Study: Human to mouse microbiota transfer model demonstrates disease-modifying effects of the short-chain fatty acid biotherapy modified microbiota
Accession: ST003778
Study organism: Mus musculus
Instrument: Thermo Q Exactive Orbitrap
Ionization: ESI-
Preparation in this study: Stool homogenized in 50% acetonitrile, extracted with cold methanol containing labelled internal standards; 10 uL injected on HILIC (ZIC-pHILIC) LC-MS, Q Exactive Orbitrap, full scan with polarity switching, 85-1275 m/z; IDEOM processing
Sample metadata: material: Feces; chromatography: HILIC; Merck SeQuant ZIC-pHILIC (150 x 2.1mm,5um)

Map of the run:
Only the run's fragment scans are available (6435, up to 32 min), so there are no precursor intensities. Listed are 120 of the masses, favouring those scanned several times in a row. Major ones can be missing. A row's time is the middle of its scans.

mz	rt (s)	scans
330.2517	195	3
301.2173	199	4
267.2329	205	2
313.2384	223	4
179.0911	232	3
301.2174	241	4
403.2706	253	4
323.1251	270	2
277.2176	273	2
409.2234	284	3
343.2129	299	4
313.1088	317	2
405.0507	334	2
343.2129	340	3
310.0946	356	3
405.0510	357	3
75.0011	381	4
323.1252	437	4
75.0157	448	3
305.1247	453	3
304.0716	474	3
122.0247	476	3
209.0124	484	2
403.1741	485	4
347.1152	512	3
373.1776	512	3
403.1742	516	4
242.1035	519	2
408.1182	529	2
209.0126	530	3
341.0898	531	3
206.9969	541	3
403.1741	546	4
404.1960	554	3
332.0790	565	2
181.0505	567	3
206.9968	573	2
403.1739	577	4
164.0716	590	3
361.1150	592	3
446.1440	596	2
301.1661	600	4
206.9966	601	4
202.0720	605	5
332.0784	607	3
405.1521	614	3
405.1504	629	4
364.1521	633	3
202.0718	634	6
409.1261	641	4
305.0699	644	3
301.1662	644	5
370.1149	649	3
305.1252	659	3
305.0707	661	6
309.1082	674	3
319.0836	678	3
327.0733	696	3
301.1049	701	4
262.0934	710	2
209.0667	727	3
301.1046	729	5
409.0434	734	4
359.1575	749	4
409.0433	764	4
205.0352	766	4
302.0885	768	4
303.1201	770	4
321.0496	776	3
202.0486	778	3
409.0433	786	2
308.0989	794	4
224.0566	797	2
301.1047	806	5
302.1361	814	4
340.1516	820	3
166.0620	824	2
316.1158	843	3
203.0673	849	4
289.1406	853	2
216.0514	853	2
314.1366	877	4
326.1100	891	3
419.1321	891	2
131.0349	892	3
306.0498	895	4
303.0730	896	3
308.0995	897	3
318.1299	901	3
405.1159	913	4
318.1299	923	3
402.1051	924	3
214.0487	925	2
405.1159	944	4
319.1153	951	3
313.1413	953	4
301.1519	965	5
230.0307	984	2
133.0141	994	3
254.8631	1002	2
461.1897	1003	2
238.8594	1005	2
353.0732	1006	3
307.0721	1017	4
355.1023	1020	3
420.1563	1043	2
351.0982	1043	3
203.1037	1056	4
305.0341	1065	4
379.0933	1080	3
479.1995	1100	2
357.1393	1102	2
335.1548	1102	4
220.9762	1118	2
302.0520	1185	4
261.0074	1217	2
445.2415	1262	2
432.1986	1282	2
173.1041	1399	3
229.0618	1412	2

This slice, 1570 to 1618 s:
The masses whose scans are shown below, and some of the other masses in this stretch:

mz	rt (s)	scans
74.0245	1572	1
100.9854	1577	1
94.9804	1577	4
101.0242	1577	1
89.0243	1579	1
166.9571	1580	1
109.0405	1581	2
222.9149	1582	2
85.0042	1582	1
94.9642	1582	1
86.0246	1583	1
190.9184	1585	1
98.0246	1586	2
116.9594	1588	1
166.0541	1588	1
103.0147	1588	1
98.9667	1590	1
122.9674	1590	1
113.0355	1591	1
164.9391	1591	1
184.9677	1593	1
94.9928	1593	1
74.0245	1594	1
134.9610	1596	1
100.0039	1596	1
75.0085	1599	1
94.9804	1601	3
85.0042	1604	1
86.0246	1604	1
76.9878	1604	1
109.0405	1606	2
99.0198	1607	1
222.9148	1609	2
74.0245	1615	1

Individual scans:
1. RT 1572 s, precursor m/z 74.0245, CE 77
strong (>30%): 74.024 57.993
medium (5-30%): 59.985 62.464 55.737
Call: Likely Acetohydroxamic acid, CC(=O)NO (C2H5NO2, [M-H]-). Confidence 0.80. Likely class: Carboxylic acids and derivatives.
Chance of each structure for C2H5NO2 [M-H]-: Acetohydroxamic acid, CC(=O)NO: 0.80; something else: 0.20
Fragment ions: m/z 74.024 C2H4NO2- precursor; m/z 57.993 CNO2-

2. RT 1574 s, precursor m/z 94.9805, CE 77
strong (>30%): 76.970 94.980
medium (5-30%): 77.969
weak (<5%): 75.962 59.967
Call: Reads as inorganic or metal-containing ion. This scan alone may not settle the call. Confidence 0.78.

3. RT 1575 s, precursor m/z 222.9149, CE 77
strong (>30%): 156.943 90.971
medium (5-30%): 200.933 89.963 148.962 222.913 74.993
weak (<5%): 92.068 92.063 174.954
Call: Reads as inorganic or metal-containing ion. Confidence 0.80.

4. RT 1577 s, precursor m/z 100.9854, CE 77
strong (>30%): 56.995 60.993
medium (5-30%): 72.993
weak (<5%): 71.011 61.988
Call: Precursor loses CO2 to 56.995.

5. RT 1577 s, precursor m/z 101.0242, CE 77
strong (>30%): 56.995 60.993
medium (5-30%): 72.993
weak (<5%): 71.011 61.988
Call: The ion is C4H5O3-. Some main peaks are unassigned, so the spectrum may be mixed. The spectrum may be mixed.

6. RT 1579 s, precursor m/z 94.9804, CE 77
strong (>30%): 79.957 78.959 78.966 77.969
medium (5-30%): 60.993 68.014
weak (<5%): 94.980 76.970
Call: Reads as inorganic or metal-containing ion. Confidence 0.80.

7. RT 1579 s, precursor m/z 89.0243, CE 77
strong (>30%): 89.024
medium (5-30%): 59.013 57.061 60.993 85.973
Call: Likely formula C3H6O3 ([M-H]-, ion C3H5O3-). Confidence 0.86.
Chance of each structure for C3H6O3 [M-H]-: 2-methyloxirane-2,3-diol, CC1(O)OC1O: 0.28; 2-(hydroxymethyl)oxiran-2-ol, OCC1(O)CO1: 0.12; Methoxyacetic acid, COCC(=O)O: 0.10; Glyceraldehyde, O=CC(O)CO: 0.05; something else: 0.45
Fragment ions: m/z 89.024 C3H5O3- precursor; m/z 60.993 CHO3-; m/z 59.013 C2H3O2-

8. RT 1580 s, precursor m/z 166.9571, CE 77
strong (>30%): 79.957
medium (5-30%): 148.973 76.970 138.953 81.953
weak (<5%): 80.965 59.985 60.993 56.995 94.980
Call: Reads as inorganic or metal-containing ion. Confidence 0.80.

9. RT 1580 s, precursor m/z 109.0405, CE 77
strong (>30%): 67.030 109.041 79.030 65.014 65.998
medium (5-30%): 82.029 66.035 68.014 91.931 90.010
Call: Likely formula C5H6N2O ([M-H]-, ion C5H5N2O-). Confidence 0.96.
Chance of each structure for C5H6N2O [M-H]-: N-[(Z)-2-cyanoethenyl]acetamide, CC(=O)NC=CC#N: 0.43; N-(1-cyanoethenyl)acetamide, C=C(C#N)NC(C)=O: 0.08; 1-acetylaziridine-2-carbonitrile, CC(=O)N1CC1C#N: 0.04; 2-(2,5-dihydro-1,2-oxazol-3-yl)acetonitrile, N#CCC1=CCON1: 0.03; something else: 0.42
Fragment ions: m/z 109.041 C5H5N2O- precursor; m/z 82.029 C4H4NO-; m/z 79.030 C4H3N2-; m/z 68.014 C3H2NO-; m/z 67.030 C3H3N2-; m/z 66.035 C4H4N-; m/z 65.998 C3NO-; m/z 65.014 C3HN2-

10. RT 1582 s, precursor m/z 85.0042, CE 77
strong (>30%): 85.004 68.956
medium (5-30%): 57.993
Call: Best ion formula, uncertain: C2HN2O2-. The spectrum may be mixed.

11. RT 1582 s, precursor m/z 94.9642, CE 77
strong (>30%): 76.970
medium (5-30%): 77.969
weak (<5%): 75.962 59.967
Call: Reads as inorganic or metal-containing ion. Confidence 0.80. The spectrum may be mixed.

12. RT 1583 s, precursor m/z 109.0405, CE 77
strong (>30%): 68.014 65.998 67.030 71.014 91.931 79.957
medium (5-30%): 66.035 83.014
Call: Likely formula C5H6N2O ([M-H]-, ion C5H5N2O-). Confidence 0.97.
Chance of each structure for C5H6N2O [M-H]-: 2-methyl-1H-pyrimidin-6-one, Cc1nccc(=O)[nH]1: 0.05; 2-amino-1H-pyridin-4-one, Nc1cc(=O)cc[nH]1: 0.05; something else: 0.90
Fragment ions: m/z 68.014 C3H2NO-; m/z 67.030 C3H3N2-; m/z 66.035 C4H4N-; m/z 65.998 C3NO-

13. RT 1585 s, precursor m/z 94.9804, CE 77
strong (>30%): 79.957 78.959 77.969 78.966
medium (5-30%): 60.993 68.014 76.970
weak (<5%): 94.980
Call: Reads as inorganic or metal-containing ion. Confidence 0.80.

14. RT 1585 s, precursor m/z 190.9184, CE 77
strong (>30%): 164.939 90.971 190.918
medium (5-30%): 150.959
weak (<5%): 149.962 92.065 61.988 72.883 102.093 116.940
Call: Reads as inorganic or metal-containing ion. Confidence 0.80.

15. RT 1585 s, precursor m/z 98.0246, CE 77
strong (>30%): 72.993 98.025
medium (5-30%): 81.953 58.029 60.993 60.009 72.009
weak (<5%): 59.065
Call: By mass alone: 72.009 C2H2NO2-, 58.029 C2H4NO-.

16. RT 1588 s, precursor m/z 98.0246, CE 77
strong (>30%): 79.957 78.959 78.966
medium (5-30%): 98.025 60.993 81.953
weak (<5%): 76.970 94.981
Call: Best ion formula, uncertain: C4H4NO2-.

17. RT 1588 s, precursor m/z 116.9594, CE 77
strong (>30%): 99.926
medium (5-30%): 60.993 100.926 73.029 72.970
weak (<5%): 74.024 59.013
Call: Reads as inorganic or metal-containing ion. Confidence 0.80. The spectrum may be mixed.

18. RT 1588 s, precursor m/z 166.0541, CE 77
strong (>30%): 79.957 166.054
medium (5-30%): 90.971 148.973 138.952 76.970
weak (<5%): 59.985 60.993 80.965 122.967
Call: Likely formula C5H13NO3S ([M-H]-, ion C5H12NO3S-). Confidence 0.84. Likely class: Organic sulfonic acids and derivatives.
Chance of each structure for C5H13NO3S [M-H]-: 2-(propylamino)ethanesulfonic acid, CCCNCCS(=O)(=O)O: 0.11; 2-(propan-2-ylamino)ethanesulfonic acid, CC(C)NCCS(=O)(=O)O: 0.04; something else: 0.85
Fragment ions: m/z 166.054 C5H12NO3S- precursor; m/z 76.970 CHO2S-

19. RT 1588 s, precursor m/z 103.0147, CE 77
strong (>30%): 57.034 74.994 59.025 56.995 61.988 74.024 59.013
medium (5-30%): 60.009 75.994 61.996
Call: The ion is C2H3N2O3-. Some main peaks are unassigned, so the spectrum may be mixed. The spectrum may be mixed.

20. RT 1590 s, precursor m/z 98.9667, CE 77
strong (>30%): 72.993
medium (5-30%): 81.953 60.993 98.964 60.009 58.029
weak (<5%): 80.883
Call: Not annotated. The spectrum may be mixed.

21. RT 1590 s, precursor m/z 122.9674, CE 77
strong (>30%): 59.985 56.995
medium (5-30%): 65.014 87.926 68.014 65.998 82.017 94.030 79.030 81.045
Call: No annotation.

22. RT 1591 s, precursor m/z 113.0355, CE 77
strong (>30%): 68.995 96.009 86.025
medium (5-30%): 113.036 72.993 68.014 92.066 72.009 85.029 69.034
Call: Likely formula C4H6N2O2 ([M-H]-, ion C4H5N2O2-).

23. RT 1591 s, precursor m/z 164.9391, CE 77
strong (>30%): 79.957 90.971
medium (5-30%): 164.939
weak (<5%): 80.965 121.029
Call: Reads as inorganic or metal-containing ion. Confidence 0.80.

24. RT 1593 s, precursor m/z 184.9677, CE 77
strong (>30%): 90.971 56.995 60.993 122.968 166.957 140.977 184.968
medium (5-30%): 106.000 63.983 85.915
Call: Reads as inorganic or metal-containing ion. Confidence 0.80.

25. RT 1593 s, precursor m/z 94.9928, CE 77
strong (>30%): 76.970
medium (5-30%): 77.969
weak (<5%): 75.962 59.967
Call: Reads as inorganic or metal-containing ion. Confidence 0.80. The spectrum may be mixed.

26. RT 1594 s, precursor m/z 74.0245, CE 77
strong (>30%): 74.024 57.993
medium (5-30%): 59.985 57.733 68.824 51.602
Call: Likely Acetohydroxamic acid, CC(=O)NO (C2H5NO2, [M-H]-). Confidence 0.80. Likely class: Carboxylic acids and derivatives.
Chance of each structure for C2H5NO2 [M-H]-: Acetohydroxamic acid, CC(=O)NO: 0.80; something else: 0.20
Fragment ions: m/z 74.024 C2H4NO2- precursor; m/z 57.993 CNO2-

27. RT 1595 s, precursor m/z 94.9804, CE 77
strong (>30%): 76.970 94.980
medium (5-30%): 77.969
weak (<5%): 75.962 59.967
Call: Reads as inorganic or metal-containing ion. This scan alone may not settle the call. Confidence 0.78.

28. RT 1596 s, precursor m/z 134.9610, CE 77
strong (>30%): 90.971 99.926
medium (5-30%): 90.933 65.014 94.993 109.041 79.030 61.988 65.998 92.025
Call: Precursor loses CO2 to 90.971.

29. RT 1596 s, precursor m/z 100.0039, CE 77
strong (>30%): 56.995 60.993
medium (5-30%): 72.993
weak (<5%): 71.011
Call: Likely formula C3H3NO3 ([M-H]-, ion C3H2NO3-). Some main peaks are unassigned, so the spectrum may be mixed.

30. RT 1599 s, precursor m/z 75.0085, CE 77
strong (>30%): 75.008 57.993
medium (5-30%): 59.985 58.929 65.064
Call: Best ion formula, uncertain: C2H3O3-. The spectrum may be mixed.

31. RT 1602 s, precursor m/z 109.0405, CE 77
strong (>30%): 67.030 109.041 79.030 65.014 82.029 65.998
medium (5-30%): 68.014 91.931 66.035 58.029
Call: Likely formula C5H6N2O ([M-H]-, ion C5H5N2O-). Confidence 0.96.
Chance of each structure for C5H6N2O [M-H]-: N-[(Z)-2-cyanoethenyl]acetamide, CC(=O)NC=CC#N: 0.43; N-(1-cyanoethenyl)acetamide, C=C(C#N)NC(C)=O: 0.08; 1-acetylaziridine-2-carbonitrile, CC(=O)N1CC1C#N: 0.04; 2-(2,5-dihydro-1,2-oxazol-3-yl)acetonitrile, N#CCC1=CCON1: 0.03; something else: 0.42
Fragment ions: m/z 109.041 C5H5N2O- precursor; m/z 82.029 C4H4NO-; m/z 79.030 C4H3N2-; m/z 68.014 C3H2NO-; m/z 67.030 C3H3N2-; m/z 66.035 C4H4N-; m/z 65.998 C3NO-; m/z 65.014 C3HN2-

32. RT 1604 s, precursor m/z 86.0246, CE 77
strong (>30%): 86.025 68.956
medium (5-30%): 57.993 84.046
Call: Likely formula C3H5NO2 ([M-H]-, ion C3H4NO2-).

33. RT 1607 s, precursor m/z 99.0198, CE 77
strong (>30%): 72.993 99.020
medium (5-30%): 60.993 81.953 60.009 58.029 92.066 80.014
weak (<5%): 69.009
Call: No confident match or formula. The spectrum may be mixed.

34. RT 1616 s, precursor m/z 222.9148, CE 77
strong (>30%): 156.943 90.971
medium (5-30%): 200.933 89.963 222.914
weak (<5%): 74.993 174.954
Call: Reads as inorganic or metal-containing ion. Confidence 0.80.

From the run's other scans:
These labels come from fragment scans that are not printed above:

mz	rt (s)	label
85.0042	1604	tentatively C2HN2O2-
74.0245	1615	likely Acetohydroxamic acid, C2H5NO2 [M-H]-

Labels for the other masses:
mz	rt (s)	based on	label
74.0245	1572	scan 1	likely Acetohydroxamic acid, C2H5NO2 [M-H]-
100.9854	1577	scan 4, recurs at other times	no label (perhaps background, or a peak's tail)
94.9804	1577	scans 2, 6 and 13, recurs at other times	probably an inorganic or metal-containing ion (perhaps background, or a peak's tail)
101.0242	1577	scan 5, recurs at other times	probably C4H5O3- (the spectrum may be mixed) (perhaps background, or a peak's tail)
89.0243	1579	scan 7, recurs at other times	probably C3H6O3 [M-H]- (perhaps background, or a peak's tail)
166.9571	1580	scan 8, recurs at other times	probably an inorganic or metal-containing ion (perhaps background, or a peak's tail)
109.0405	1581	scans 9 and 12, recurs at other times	probably C5H6N2O [M-H]- (perhaps background, or a peak's tail)
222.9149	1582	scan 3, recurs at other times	probably an inorganic or metal-containing ion (perhaps background, or a peak's tail)
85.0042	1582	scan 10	tentatively C2HN2O2- (the spectrum may be mixed)
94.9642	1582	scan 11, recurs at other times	probably an inorganic or metal-containing ion (perhaps background, or a peak's tail)
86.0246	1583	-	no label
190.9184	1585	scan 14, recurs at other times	probably an inorganic or metal-containing ion (perhaps background, or a peak's tail)
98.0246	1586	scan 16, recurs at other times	tentatively C4H4NO2- (perhaps background, or a peak's tail)
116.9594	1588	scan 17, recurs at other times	probably an inorganic or metal-containing ion (perhaps background, or a peak's tail)
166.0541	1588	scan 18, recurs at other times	probably C5H13NO3S [M-H]- (perhaps background, or a peak's tail)
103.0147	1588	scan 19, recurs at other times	probably C2H3N2O3- (the spectrum may be mixed) (perhaps background, or a peak's tail)
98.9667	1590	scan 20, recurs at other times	no label (perhaps background, or a peak's tail)
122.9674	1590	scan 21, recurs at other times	no label (perhaps background, or a peak's tail)
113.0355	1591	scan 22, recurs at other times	probably C4H6N2O2 [M-H]- (perhaps background, or a peak's tail)
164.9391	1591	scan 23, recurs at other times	probably an inorganic or metal-containing ion (perhaps background, or a peak's tail)
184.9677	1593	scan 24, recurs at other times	probably an inorganic or metal-containing ion (perhaps background, or a peak's tail)
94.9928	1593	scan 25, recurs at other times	probably an inorganic or metal-containing ion (perhaps background, or a peak's tail)
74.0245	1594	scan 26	likely Acetohydroxamic acid, C2H5NO2 [M-H]-
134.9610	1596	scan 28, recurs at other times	no label (perhaps background, or a peak's tail)
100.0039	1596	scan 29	probably C3H3NO3 [M-H]- (the spectrum may be mixed)
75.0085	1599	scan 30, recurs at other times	tentatively C2H3O3- (the spectrum may be mixed) (perhaps background, or a peak's tail)
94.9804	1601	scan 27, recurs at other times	probably an inorganic or metal-containing ion (perhaps background, or a peak's tail)
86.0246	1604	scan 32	probably C3H5NO2 [M-H]-
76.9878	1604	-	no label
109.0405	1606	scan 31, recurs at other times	probably C5H6N2O [M-H]- (perhaps background, or a peak's tail)
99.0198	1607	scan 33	no label
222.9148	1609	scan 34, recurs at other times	probably an inorganic or metal-containing ion (perhaps background, or a peak's tail)